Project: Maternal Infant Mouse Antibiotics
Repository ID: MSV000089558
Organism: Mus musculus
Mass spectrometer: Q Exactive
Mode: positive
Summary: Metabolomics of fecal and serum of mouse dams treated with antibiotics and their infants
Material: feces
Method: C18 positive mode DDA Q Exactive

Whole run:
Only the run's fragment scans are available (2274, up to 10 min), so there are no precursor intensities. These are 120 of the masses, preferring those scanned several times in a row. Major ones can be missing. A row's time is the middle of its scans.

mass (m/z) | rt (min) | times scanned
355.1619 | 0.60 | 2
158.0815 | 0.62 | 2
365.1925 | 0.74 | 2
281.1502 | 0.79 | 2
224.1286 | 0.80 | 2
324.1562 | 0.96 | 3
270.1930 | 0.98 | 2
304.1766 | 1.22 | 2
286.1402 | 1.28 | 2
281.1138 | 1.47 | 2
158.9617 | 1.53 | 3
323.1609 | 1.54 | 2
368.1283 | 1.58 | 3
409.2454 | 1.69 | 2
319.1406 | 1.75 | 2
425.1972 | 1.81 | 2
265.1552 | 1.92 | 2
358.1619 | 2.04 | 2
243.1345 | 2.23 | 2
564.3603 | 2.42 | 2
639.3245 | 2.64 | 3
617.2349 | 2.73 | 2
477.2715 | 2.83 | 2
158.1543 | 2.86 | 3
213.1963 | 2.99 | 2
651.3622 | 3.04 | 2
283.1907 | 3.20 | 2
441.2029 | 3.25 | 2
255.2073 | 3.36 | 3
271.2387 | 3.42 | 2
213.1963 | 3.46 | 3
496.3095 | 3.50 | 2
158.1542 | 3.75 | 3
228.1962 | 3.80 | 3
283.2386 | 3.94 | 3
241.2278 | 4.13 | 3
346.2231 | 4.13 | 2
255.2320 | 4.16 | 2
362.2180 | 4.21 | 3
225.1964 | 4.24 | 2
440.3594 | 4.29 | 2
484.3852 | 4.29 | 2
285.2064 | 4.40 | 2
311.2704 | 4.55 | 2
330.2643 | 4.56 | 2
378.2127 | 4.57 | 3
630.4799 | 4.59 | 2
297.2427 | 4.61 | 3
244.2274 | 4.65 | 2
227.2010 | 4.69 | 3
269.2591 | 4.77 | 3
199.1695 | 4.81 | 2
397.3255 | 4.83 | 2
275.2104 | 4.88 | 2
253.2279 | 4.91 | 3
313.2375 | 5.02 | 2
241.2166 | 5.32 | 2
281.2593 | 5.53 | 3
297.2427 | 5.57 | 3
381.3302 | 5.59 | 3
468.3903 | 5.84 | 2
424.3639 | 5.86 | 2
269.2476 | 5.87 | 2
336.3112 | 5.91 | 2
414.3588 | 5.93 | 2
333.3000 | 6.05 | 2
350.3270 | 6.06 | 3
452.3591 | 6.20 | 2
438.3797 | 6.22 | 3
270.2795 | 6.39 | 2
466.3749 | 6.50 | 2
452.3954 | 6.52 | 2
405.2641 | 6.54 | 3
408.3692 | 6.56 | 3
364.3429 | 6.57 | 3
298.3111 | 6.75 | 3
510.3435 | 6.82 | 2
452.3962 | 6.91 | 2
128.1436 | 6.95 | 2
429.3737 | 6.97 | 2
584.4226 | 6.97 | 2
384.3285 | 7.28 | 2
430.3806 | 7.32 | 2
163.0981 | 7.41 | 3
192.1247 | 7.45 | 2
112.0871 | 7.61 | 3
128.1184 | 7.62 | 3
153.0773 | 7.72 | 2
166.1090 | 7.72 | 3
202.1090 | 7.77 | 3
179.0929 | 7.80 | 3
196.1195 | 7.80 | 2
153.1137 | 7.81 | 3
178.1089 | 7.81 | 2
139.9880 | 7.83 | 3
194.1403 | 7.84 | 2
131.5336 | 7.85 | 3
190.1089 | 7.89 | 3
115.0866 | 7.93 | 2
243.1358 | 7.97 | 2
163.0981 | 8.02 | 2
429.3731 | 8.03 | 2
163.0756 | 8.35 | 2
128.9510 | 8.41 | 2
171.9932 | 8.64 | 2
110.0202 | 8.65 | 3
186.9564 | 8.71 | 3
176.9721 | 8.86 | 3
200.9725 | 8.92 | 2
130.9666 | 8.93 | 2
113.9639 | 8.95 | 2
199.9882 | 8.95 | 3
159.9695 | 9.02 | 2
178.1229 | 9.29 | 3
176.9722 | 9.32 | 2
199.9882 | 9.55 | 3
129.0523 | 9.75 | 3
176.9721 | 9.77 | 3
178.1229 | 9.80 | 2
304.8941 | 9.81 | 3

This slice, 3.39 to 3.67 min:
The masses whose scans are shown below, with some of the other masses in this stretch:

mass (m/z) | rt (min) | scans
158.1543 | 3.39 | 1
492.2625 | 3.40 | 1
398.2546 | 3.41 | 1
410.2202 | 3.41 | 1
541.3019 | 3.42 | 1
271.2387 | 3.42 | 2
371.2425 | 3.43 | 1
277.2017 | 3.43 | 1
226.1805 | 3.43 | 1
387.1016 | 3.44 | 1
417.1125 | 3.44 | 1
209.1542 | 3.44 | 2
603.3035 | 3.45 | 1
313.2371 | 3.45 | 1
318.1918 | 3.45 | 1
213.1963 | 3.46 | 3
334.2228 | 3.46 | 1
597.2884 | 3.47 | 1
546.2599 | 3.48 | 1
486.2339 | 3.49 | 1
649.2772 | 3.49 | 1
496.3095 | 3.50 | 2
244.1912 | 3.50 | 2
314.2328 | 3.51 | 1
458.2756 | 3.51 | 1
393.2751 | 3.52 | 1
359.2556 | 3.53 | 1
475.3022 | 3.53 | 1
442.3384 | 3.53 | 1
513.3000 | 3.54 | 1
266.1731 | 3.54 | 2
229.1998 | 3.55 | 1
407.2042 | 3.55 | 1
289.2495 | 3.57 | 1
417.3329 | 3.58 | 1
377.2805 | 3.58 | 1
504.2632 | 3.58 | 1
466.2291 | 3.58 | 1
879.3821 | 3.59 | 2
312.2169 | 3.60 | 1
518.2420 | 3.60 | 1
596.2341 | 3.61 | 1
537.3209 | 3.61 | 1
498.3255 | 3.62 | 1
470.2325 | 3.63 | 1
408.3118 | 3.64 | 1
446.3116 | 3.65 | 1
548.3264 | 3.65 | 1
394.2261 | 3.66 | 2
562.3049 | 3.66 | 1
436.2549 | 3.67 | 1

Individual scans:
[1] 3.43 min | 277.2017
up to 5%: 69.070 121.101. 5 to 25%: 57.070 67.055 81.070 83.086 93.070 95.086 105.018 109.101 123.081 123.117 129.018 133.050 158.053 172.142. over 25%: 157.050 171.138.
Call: Ion formula probably C14H29O5+. This ion alone may not settle the call.

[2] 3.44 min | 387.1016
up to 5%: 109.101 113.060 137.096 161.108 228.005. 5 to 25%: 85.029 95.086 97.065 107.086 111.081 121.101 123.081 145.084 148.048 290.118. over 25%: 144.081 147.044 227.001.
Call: Ion C19H19N2O5S+, likely [M+H]+ of C19H18N2O5S; structure open.
Possible structures for C19H18N2O5S [M+H]+ (probability): O=C(C=Cc1ccc(OS(=O)(=O)O)cc1)NCCc1c[nH]c2ccccc12 (in silico), p=22%; other, p=78%

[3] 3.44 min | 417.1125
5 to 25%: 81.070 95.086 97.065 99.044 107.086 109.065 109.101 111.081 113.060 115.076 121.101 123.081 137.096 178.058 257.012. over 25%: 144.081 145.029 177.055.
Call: Ion C20H21N2O6S+, likely [M+H]+ of C20H20N2O6S; structure open.
Possible structures for C20H20N2O6S [M+H]+ (probability): COc1cc(C=CC(=O)NCCc2c[nH]c3ccccc23)ccc1OS(=O)(=O)O (in silico), p=22%; other, p=78%

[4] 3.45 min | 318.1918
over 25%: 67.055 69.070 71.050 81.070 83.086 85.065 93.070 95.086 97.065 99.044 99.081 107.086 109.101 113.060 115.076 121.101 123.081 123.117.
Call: Ion C15H28NO6+, likely [M+NH4]+ of C15H24O6; structure open.

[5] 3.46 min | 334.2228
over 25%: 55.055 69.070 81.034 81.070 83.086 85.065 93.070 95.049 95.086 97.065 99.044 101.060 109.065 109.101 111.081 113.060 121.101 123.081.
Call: Composition C16H32NO6+; not identified further.

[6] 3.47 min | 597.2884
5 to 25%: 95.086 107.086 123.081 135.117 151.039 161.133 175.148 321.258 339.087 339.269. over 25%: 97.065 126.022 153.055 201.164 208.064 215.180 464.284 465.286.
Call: Composition C26H49N2O9S2+; not identified further. Likely class: Steroids and steroid derivatives.

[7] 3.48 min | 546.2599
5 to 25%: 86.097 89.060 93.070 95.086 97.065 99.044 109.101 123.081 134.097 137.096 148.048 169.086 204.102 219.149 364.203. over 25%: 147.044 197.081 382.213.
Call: Ion formula probably C31H36N3O6+. This scan alone may not settle the call.

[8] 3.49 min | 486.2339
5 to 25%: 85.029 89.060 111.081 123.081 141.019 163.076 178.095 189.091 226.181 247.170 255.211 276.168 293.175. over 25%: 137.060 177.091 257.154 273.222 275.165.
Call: Ion C23H36NO10+, likely [M+NH4]+ of C23H32O10; structure open.

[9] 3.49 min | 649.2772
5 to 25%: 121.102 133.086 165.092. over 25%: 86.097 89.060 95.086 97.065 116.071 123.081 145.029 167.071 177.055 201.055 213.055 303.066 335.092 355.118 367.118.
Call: Ion C35H41N2O10+, likely [M+H]+ of C35H40N2O10; structure open. This scan alone may not settle the call.

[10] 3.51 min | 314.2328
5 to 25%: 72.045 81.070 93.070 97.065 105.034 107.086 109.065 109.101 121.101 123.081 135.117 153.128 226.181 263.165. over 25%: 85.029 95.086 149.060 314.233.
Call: Ion formula probably C17H32NO4+.

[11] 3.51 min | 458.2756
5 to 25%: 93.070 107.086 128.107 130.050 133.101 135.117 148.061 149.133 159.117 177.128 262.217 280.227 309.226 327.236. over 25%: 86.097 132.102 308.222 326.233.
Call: Composition C23H40NO8+; not identified further. Likely class: Carboxylic acids and derivatives.

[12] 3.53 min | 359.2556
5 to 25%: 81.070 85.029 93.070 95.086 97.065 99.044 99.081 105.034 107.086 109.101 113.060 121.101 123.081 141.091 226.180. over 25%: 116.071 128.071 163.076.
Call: Low-mass fragments fit 128.071 C6H10NO2+, 123.081 C8H11O+, 116.071 C5H10NO2+, 97.065 C6H9O+, 95.086 C7H11+. Tentative formulas, best first: C18H35N2O5+, score 0.16.

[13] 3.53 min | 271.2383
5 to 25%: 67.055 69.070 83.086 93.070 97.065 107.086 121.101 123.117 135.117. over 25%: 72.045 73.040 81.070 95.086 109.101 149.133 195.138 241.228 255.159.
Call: Losses from the precursor: CH2O to 241.228. Low-mass fragments fit 149.133 C11H17+, 109.101 C8H13+, 95.086 C7H11+, 81.070 C6H9+, 72.045 C3H6NO+.

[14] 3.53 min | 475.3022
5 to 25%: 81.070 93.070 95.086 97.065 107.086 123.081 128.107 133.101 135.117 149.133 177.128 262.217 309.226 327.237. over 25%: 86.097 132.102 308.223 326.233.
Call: Ion C23H43N2O8+, likely [M+NH4]+ of C23H39NO8; structure open. Likely class: Carboxylic acids and derivatives.
Possible structures for C23H39NO8 [M+NH4]+ (probability): CCC=CCC1C(CC(=O)NC(C(=O)O)C(C)CC)CCC1OC1OCC(O)C(O)C1O (in silico), p=10%; other, p=90%

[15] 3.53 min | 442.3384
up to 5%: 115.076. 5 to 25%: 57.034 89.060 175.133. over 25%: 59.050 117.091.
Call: Likely PPG (7), CC(O)COC(C)COC(C)COC(C)COC(C)COC(C)COC(C)CO (C21H44O8, [M+NH4]+). Likely class: Organooxygen compounds.
Possible structures for C21H44O8 [M+NH4]+ (probability): PPG (7), CC(O)COC(C)COC(C)COC(C)COC(C)COC(C)COC(C)CO, p=83%; CC(O)COCC(C)OCC(C)OCC(C)OCC(C)OCC(C)OCC(C)O, p=3%; other, p=14%

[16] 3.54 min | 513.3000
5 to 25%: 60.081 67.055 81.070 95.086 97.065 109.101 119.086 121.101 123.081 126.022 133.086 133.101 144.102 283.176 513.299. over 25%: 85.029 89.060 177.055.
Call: Ion formula probably C26H45N2O6S+. This scan alone may not settle the call.

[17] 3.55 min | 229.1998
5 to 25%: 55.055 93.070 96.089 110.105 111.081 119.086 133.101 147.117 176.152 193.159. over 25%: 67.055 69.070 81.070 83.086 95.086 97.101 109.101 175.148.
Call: Composition C13H26NO2+; not identified further. Likely class: Fatty Acyls. The selected precursor is its M+1 isotope peak.

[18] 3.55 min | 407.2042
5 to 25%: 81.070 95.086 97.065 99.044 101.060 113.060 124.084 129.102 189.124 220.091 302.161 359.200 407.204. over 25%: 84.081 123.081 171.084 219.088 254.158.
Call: Losses from the precursor: CH4S to 359.200. Ion C18H35N2O4S2+, likely [M+H]+ of C18H34N2O4S2; structure open. Likely class: Carboxylic acids and derivatives.
Possible structures for C18H34N2O4S2 [M+H]+ (probability): CSCCC(CCCCC(=O)NCCCCC(NC(C)=O)C(=O)O)SC (in silico), p=12%; other, p=88%

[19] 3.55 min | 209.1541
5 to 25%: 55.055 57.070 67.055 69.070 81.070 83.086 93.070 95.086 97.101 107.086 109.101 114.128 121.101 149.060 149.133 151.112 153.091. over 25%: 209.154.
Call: Losses from the precursor: C4H8 to 153.091, C2H4O2 to 149.133. Ion C13H21O2+, likely [M+H]+ of C13H20O2; structure open.

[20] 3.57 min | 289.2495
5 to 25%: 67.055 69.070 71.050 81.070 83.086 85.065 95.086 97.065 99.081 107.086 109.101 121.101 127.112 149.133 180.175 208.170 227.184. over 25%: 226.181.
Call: Tentatively Gly-C13:0, CCCCCCCCCCCCC(=O)NCC(=O)O or a related isomer (C15H29NO3, [M+NH4]+).

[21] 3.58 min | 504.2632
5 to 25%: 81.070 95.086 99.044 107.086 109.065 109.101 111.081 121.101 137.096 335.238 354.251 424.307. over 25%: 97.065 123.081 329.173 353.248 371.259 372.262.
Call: Losses from the precursor: SO3 to 424.307. Composition C24H42NO8S+; not identified further. This scan alone may not settle the call.

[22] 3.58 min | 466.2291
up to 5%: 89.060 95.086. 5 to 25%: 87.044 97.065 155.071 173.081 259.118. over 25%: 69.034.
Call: [M+NH4]+ of C20H32O11; best candidate, uncertain: CC(O)CC(=O)OC(C)CC(=O)OC(C)CC(=O)OC(C)CC(=O)OC(C)CC(=O)O. Likely class: Carboxylic acids and derivatives.
Possible structures for C20H32O11 [M+NH4]+ (probability): CC(O)CC(=O)OC(C)CC(=O)OC(C)CC(=O)OC(C)CC(=O)OC(C)CC(=O)O, p=64%; other, p=36%

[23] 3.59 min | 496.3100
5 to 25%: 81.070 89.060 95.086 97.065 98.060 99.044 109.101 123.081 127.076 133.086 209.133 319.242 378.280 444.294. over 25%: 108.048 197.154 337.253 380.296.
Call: Ion formula probably C27H46NO5S+.

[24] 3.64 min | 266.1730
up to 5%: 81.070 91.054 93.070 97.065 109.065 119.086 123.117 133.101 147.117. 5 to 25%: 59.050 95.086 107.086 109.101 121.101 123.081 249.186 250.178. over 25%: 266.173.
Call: Composition C13H25NNaO3+; not identified further. This ion alone may not settle the call.

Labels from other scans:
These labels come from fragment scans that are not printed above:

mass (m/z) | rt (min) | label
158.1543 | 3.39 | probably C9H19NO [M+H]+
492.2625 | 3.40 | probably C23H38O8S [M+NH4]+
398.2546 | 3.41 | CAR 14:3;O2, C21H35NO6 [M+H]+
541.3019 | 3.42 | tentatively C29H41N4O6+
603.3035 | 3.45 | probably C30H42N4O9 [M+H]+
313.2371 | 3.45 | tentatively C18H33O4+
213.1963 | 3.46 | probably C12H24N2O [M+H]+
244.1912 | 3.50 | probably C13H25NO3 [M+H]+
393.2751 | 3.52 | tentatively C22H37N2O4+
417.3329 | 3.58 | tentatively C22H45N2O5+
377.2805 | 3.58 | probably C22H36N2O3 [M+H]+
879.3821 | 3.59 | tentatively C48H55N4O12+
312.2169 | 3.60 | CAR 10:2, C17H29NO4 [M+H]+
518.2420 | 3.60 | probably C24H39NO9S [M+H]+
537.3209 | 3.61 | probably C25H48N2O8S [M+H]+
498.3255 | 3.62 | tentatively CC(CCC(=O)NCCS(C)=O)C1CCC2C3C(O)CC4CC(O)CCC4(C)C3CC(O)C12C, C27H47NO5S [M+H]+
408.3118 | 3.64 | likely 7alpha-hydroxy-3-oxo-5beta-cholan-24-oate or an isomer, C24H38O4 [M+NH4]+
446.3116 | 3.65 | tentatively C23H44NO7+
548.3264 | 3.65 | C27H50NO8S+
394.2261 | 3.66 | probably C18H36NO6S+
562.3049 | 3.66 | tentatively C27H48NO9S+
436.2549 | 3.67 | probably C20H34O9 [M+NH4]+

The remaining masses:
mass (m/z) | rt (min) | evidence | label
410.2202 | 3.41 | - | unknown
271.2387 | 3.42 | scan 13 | unknown
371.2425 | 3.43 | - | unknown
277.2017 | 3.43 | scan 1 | tentatively C14H29O5+
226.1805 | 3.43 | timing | probably [M+NH4]+ of the molecule that gives 209.1542 (C13H20O2)
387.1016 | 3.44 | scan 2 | probably C19H18N2O5S [M+H]+
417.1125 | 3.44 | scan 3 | probably C20H20N2O6S [M+H]+
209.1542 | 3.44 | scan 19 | probably C13H20O2 [M+H]+
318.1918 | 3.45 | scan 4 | probably C15H24O6 [M+NH4]+
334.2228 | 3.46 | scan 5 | C16H32NO6+
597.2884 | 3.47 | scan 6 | C26H49N2O9S2+
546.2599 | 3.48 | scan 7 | tentatively C31H36N3O6+
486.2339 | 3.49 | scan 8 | probably C23H32O10 [M+NH4]+
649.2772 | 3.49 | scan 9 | probably C35H40N2O10 [M+H]+
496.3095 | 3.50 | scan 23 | tentatively C27H46NO5S+
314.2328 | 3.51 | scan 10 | tentatively C17H32NO4+
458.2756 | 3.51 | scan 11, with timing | probably [M+H]+ of the molecule that gives 475.3022 (C23H39NO8)
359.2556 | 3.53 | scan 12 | unknown
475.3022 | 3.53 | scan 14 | probably C23H39NO8 [M+NH4]+
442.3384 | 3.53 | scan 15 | likely PPG (7), C21H44O8 [M+NH4]+, usually a lab contaminant
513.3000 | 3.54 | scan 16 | tentatively C26H45N2O6S+
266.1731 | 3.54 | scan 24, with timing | probably [M+Na]+ of the molecule that gives 244.1912 (C13H25NO3)
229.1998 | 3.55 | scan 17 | perhaps an isotope peak of C13H26NO2+
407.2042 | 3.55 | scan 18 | probably C18H34N2O4S2 [M+H]+
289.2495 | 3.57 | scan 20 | tentatively Gly-C13:0 or an isomer, C15H29NO3 [M+NH4]+
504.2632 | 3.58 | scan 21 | probably C24H42NO8S+
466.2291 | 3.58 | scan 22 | tentatively CC(O)CC(=O)OC(C)CC(=O)OC(C)CC(=O)OC(C)CC(=O)OC(C)CC(=O)O, C20H32O11 [M+NH4]+
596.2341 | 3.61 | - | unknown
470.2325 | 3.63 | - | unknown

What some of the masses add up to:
- At 3.44 min, 2 masses probably come from one molecule, C13H20O2: 209.1542 [M+H]+ and 226.1805 [M+NH4]+.
- At 3.50 min, 2 masses probably come from one molecule, C13H25NO3: 244.1912 [M+H]+ and 266.1731 [M+Na]+.
- At 3.53 min, 2 masses probably come from one molecule, C23H39NO8: 475.3022 [M+NH4]+ and 458.2756 [M+H]+.